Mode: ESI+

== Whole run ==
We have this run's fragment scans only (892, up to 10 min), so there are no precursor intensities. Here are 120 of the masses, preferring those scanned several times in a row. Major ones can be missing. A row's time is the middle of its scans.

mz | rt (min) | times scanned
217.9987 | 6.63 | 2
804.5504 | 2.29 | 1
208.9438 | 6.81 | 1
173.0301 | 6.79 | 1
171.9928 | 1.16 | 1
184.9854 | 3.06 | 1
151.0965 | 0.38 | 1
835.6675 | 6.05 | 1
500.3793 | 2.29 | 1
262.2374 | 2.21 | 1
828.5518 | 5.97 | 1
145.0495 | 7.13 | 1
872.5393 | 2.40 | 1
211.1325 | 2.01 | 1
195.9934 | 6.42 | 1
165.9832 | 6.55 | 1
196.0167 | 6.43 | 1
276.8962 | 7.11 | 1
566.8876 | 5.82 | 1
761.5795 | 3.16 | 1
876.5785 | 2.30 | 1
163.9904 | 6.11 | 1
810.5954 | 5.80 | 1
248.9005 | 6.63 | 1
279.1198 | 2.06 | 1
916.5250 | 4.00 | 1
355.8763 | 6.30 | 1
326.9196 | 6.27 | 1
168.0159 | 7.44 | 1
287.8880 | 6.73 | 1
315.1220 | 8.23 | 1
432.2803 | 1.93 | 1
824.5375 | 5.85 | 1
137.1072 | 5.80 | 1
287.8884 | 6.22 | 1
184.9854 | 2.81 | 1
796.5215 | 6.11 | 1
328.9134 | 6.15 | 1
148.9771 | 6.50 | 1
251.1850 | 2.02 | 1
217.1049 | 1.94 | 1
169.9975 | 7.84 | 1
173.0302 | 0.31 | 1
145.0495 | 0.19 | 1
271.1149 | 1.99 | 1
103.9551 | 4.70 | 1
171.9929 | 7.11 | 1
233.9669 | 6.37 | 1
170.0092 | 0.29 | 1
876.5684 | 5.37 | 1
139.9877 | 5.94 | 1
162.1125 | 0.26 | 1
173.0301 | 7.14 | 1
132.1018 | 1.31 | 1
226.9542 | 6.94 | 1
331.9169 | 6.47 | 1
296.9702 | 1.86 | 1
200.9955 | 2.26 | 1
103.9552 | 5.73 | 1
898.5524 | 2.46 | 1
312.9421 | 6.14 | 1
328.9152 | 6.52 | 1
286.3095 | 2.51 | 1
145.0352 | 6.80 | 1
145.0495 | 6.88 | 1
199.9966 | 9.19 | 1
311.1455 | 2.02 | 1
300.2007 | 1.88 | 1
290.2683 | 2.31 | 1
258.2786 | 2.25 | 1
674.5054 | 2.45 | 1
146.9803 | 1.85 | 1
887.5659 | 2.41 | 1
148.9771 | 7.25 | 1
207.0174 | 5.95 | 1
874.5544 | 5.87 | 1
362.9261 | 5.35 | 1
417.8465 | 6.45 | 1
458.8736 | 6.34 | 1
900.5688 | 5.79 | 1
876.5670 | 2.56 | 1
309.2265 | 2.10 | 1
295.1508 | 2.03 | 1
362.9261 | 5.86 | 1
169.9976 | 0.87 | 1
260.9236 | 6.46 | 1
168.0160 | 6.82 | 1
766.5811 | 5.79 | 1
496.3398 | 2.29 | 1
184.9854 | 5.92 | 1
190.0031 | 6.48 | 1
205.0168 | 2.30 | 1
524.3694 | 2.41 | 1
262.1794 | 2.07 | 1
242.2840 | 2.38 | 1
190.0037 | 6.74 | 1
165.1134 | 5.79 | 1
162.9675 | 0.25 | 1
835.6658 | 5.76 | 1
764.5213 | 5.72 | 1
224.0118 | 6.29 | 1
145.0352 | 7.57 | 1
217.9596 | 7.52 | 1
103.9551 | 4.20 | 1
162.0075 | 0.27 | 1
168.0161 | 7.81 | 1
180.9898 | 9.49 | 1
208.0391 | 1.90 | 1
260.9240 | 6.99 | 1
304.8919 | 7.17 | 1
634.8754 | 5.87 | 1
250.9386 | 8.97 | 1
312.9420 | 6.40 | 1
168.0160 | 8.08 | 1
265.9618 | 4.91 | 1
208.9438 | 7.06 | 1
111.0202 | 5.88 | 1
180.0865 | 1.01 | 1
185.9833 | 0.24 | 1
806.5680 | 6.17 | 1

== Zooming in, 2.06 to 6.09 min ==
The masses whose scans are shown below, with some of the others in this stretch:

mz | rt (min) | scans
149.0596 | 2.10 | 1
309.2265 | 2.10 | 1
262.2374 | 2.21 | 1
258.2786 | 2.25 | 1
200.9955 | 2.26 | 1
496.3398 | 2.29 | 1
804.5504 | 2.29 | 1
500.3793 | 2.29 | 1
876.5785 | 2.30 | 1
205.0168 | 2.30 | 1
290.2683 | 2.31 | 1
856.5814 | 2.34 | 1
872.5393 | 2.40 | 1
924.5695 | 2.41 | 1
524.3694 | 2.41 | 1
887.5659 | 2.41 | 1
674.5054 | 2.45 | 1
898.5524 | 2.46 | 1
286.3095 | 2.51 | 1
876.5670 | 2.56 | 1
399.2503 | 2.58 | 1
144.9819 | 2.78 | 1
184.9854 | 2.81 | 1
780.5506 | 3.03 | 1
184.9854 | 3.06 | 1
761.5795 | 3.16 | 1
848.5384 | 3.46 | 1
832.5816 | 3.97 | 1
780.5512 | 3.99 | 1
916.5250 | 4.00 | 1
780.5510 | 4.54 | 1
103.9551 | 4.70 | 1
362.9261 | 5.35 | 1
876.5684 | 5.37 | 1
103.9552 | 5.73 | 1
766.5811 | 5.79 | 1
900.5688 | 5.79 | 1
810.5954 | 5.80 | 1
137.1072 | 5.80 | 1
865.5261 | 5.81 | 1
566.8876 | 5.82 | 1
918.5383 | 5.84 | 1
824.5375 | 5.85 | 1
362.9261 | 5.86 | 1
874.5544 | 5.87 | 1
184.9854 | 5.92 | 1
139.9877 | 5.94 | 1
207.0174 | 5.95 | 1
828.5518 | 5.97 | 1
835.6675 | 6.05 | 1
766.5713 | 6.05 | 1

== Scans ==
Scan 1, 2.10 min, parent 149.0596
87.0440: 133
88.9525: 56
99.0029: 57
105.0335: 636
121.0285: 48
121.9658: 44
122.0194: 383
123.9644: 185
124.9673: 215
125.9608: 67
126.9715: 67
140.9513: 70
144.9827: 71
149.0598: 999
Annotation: Likely formula C9H8O2 ([M+H]+, ion C9H9O2+).

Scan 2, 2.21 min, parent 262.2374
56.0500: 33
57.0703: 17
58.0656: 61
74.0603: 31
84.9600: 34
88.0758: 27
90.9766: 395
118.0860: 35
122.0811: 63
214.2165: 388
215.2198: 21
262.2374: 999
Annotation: Ion formula C14H32NO3+; adduct and structure open. Likely class: Organonitrogen compounds.
Peaks: 262.2374 C14H32NO3+ precursor; 214.2165 C13H28NO+; 122.0811 C4H12NO3+; 118.0860 C5H12NO2+; 88.0758 C4H10NO+; 74.0603 C3H8NO+; 58.0656 C3H8N+; 57.0703 C4H9+; 56.0500 C3H6N+
Ranked candidates for C14H32NO3 [M]+: 0.15 CCCCCCCCCC[N+](O)(CCO)CCO (in silico); 0.85 other

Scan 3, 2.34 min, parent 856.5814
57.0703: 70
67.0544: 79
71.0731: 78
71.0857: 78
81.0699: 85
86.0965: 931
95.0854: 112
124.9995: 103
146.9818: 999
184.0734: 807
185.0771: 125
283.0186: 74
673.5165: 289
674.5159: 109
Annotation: Likely formula C48H84NO8P ([M+Na]+, ion C48H84NNaO8P+). Likely class: Glycerophospholipids.
Peaks: 146.9818 C2H5NaO4P+; 95.0854 C7H11+; 86.0965 C5H12N+; 81.0699 C6H9+; 71.0857 C5H11+; 67.0544 C5H7+; 57.0703 C4H9+

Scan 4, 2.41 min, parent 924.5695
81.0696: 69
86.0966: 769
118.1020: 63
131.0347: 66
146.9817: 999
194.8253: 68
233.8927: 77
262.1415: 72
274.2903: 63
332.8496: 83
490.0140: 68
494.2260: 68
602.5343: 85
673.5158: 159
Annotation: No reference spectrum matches. Formula: undetermined.

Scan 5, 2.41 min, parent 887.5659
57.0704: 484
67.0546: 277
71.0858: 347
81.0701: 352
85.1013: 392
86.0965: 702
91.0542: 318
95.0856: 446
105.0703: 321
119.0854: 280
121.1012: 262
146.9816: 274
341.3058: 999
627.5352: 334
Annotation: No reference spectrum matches. Formula: undetermined.

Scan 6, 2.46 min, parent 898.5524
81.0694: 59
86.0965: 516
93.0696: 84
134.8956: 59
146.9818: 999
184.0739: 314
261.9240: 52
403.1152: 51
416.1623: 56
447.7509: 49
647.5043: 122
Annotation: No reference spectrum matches. Formula: undetermined.

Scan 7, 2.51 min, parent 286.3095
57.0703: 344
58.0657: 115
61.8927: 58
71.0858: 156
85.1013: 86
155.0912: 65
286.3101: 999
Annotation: Likely formula C18H39NO ([M+H]+, ion C18H40NO+).
Peaks: 286.3101 C18H40NO+ precursor; 85.1013 C6H13+; 71.0858 C5H11+; 58.0657 C3H8N+; 57.0703 C4H9+

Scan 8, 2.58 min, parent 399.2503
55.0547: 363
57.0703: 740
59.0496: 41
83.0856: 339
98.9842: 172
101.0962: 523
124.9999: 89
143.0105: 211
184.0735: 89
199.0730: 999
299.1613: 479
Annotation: [M+H]+ of C18H39O7P: Tri(butoxyethyl)phosphate, CCCCOCCOP(=O)(OCCOCCCC)OCCOCCCC, or an isomer much like it. Likely class: Organic phosphoric acids and derivatives.
Peaks: 299.1613 C12H28O6P+; 199.0730 C6H16O5P+; 143.0105 C2H8O5P+; 124.9999 C2H6O4P+; 101.0962 C6H13O+; 98.9842 H4O4P+; 83.0856 C6H11+; 59.0496 C3H7O+; 57.0703 C4H9+; 55.0547 C4H7+
Ranked candidates for C18H39O7P [M+H]+: 0.48 Tri(butoxyethyl)phosphate, CCCCOCCOP(=O)(OCCOCCCC)OCCOCCCC; 0.52 other

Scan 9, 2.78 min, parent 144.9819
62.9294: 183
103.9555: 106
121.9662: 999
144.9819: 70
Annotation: Likely inorganic or metal-containing ion.

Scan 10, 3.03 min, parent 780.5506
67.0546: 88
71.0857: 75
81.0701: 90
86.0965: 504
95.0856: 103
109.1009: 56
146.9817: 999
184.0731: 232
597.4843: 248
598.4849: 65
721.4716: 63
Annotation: Likely formula C42H80NO8P ([M+Na]+, ion C42H80NNaO8P+). Likely class: Glycerophospholipids.
Peaks: 146.9817 C2H5NaO4P+; 109.1009 C8H13+; 95.0856 C7H11+; 86.0965 C5H12N+; 81.0701 C6H9+; 71.0857 C5H11+; 67.0546 C5H7+

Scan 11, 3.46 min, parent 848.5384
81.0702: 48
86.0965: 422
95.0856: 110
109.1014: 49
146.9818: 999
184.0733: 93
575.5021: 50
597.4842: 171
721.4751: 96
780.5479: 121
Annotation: Ion formula probably C45H80NNaO10P+. Another ion of the same compound would help confirm this.
Peaks: 146.9818 C2H5NaO4P+; 109.1014 C8H13+; 95.0856 C7H11+; 86.0965 C5H12N+; 81.0702 C6H9+

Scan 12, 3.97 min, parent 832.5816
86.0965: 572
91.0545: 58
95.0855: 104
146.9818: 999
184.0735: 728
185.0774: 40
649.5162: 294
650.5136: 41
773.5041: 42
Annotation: Likely formula C46H84NO8P ([M+Na]+, ion C46H84NNaO8P+). Likely class: Glycerophospholipids.
Peaks: 146.9818 C2H5NaO4P+; 95.0855 C7H11+; 91.0545 C7H7+; 86.0965 C5H12N+

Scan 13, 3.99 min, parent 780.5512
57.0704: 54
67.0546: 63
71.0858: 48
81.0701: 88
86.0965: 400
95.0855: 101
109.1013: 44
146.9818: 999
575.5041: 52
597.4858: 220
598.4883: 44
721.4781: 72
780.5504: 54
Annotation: Likely formula C42H80NO8P ([M+Na]+, ion C42H80NNaO8P+). Likely class: Glycerophospholipids.
Peaks: 780.5504 C42H80NNaO8P+ precursor; 721.4781 C39H71NaO8P+; 575.5041 C37H67O4+; 146.9818 C2H5NaO4P+; 109.1013 C8H13+; 95.0855 C7H11+; 86.0965 C5H12N+; 81.0701 C6H9+; 71.0858 C5H11+; 67.0546 C5H7+; 57.0704 C4H9+

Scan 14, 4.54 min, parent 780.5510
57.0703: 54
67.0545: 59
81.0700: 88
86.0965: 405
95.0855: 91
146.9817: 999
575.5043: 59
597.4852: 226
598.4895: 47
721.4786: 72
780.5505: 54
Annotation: Likely formula C42H80NO8P ([M+Na]+, ion C42H80NNaO8P+). Likely class: Glycerophospholipids.
Peaks: 780.5505 C42H80NNaO8P+ precursor; 721.4786 C39H71NaO8P+; 575.5043 C37H67O4+; 146.9817 C2H5NaO4P+; 95.0855 C7H11+; 86.0965 C5H12N+; 81.0700 C6H9+; 67.0545 C5H7+; 57.0703 C4H9+

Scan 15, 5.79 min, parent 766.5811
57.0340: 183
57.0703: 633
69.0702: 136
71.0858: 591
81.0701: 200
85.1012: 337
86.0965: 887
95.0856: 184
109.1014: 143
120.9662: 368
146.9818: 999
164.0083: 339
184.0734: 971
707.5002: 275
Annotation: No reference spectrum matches. Formula: undetermined.

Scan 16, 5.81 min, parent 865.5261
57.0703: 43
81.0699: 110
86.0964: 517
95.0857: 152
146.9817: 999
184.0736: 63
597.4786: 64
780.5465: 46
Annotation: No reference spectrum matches. Formula: undetermined.

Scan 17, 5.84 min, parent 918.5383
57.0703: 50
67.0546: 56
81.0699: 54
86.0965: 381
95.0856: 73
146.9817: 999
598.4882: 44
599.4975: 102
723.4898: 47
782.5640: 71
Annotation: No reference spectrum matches. Formula: undetermined.

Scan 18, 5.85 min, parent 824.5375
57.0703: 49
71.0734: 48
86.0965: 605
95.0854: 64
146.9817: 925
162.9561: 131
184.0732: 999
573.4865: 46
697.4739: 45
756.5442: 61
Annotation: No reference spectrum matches. Formula: undetermined.

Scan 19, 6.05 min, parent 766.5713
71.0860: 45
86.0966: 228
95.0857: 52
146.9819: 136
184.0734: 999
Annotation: Ion formula probably C44H81NO7P+. Likely class: Glycerophospholipids.
Peaks: 184.0734 C5H15NO4P+; 95.0857 C7H11+; 86.0966 C5H12N+; 71.0860 C5H11+

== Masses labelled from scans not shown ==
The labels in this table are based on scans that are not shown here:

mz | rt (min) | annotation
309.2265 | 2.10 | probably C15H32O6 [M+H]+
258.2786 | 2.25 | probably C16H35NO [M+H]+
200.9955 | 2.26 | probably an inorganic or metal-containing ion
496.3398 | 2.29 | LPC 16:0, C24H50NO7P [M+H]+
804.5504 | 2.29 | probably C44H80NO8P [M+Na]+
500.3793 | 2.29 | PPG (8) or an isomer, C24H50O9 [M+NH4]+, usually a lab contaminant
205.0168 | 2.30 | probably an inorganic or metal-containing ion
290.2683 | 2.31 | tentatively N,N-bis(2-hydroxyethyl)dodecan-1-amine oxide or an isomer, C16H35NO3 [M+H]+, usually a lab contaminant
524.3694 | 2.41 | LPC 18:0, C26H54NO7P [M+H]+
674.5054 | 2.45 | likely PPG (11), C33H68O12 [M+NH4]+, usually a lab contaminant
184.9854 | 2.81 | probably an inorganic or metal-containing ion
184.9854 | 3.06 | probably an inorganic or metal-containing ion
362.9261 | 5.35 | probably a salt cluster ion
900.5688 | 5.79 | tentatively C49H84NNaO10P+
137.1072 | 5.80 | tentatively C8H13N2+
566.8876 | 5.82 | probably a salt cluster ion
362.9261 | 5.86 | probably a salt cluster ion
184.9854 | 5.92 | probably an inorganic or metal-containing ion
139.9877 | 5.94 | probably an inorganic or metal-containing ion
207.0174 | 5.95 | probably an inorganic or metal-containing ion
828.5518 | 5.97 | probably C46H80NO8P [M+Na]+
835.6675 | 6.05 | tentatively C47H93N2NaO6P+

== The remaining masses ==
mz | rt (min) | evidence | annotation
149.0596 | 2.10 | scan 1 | probably C9H8O2 [M+H]+
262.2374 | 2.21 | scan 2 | C14H32NO3+
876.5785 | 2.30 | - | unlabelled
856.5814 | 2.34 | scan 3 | probably C48H84NO8P [M+Na]+
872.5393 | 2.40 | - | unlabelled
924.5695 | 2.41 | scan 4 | unlabelled
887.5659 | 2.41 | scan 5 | unlabelled
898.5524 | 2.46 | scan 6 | unlabelled
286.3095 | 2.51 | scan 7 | probably C18H39NO [M+H]+
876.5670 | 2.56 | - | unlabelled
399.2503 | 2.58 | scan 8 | Tri(butoxyethyl)phosphate or an isomer, C18H39O7P [M+H]+, usually a lab contaminant
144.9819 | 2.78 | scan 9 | probably an inorganic or metal-containing ion
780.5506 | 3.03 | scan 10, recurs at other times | probably C42H80NO8P [M+Na]+ (perhaps background, or a peak's tail)
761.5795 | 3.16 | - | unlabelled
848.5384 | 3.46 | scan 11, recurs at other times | tentatively C45H80NNaO10P+ (perhaps background, or a peak's tail)
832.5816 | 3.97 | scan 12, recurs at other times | probably C46H84NO8P [M+Na]+ (perhaps background, or a peak's tail)
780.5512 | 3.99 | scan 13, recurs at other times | probably C42H80NO8P [M+Na]+ (perhaps background, or a peak's tail)
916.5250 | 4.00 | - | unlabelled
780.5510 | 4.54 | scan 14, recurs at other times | probably C42H80NO8P [M+Na]+ (perhaps background, or a peak's tail)
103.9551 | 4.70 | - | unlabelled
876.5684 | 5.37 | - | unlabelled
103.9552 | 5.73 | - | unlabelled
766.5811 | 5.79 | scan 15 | unlabelled
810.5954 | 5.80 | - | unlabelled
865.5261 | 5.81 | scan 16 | unlabelled
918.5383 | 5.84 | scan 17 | unlabelled
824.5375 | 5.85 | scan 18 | unlabelled
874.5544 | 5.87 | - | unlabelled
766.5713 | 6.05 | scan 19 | tentatively C44H81NO7P+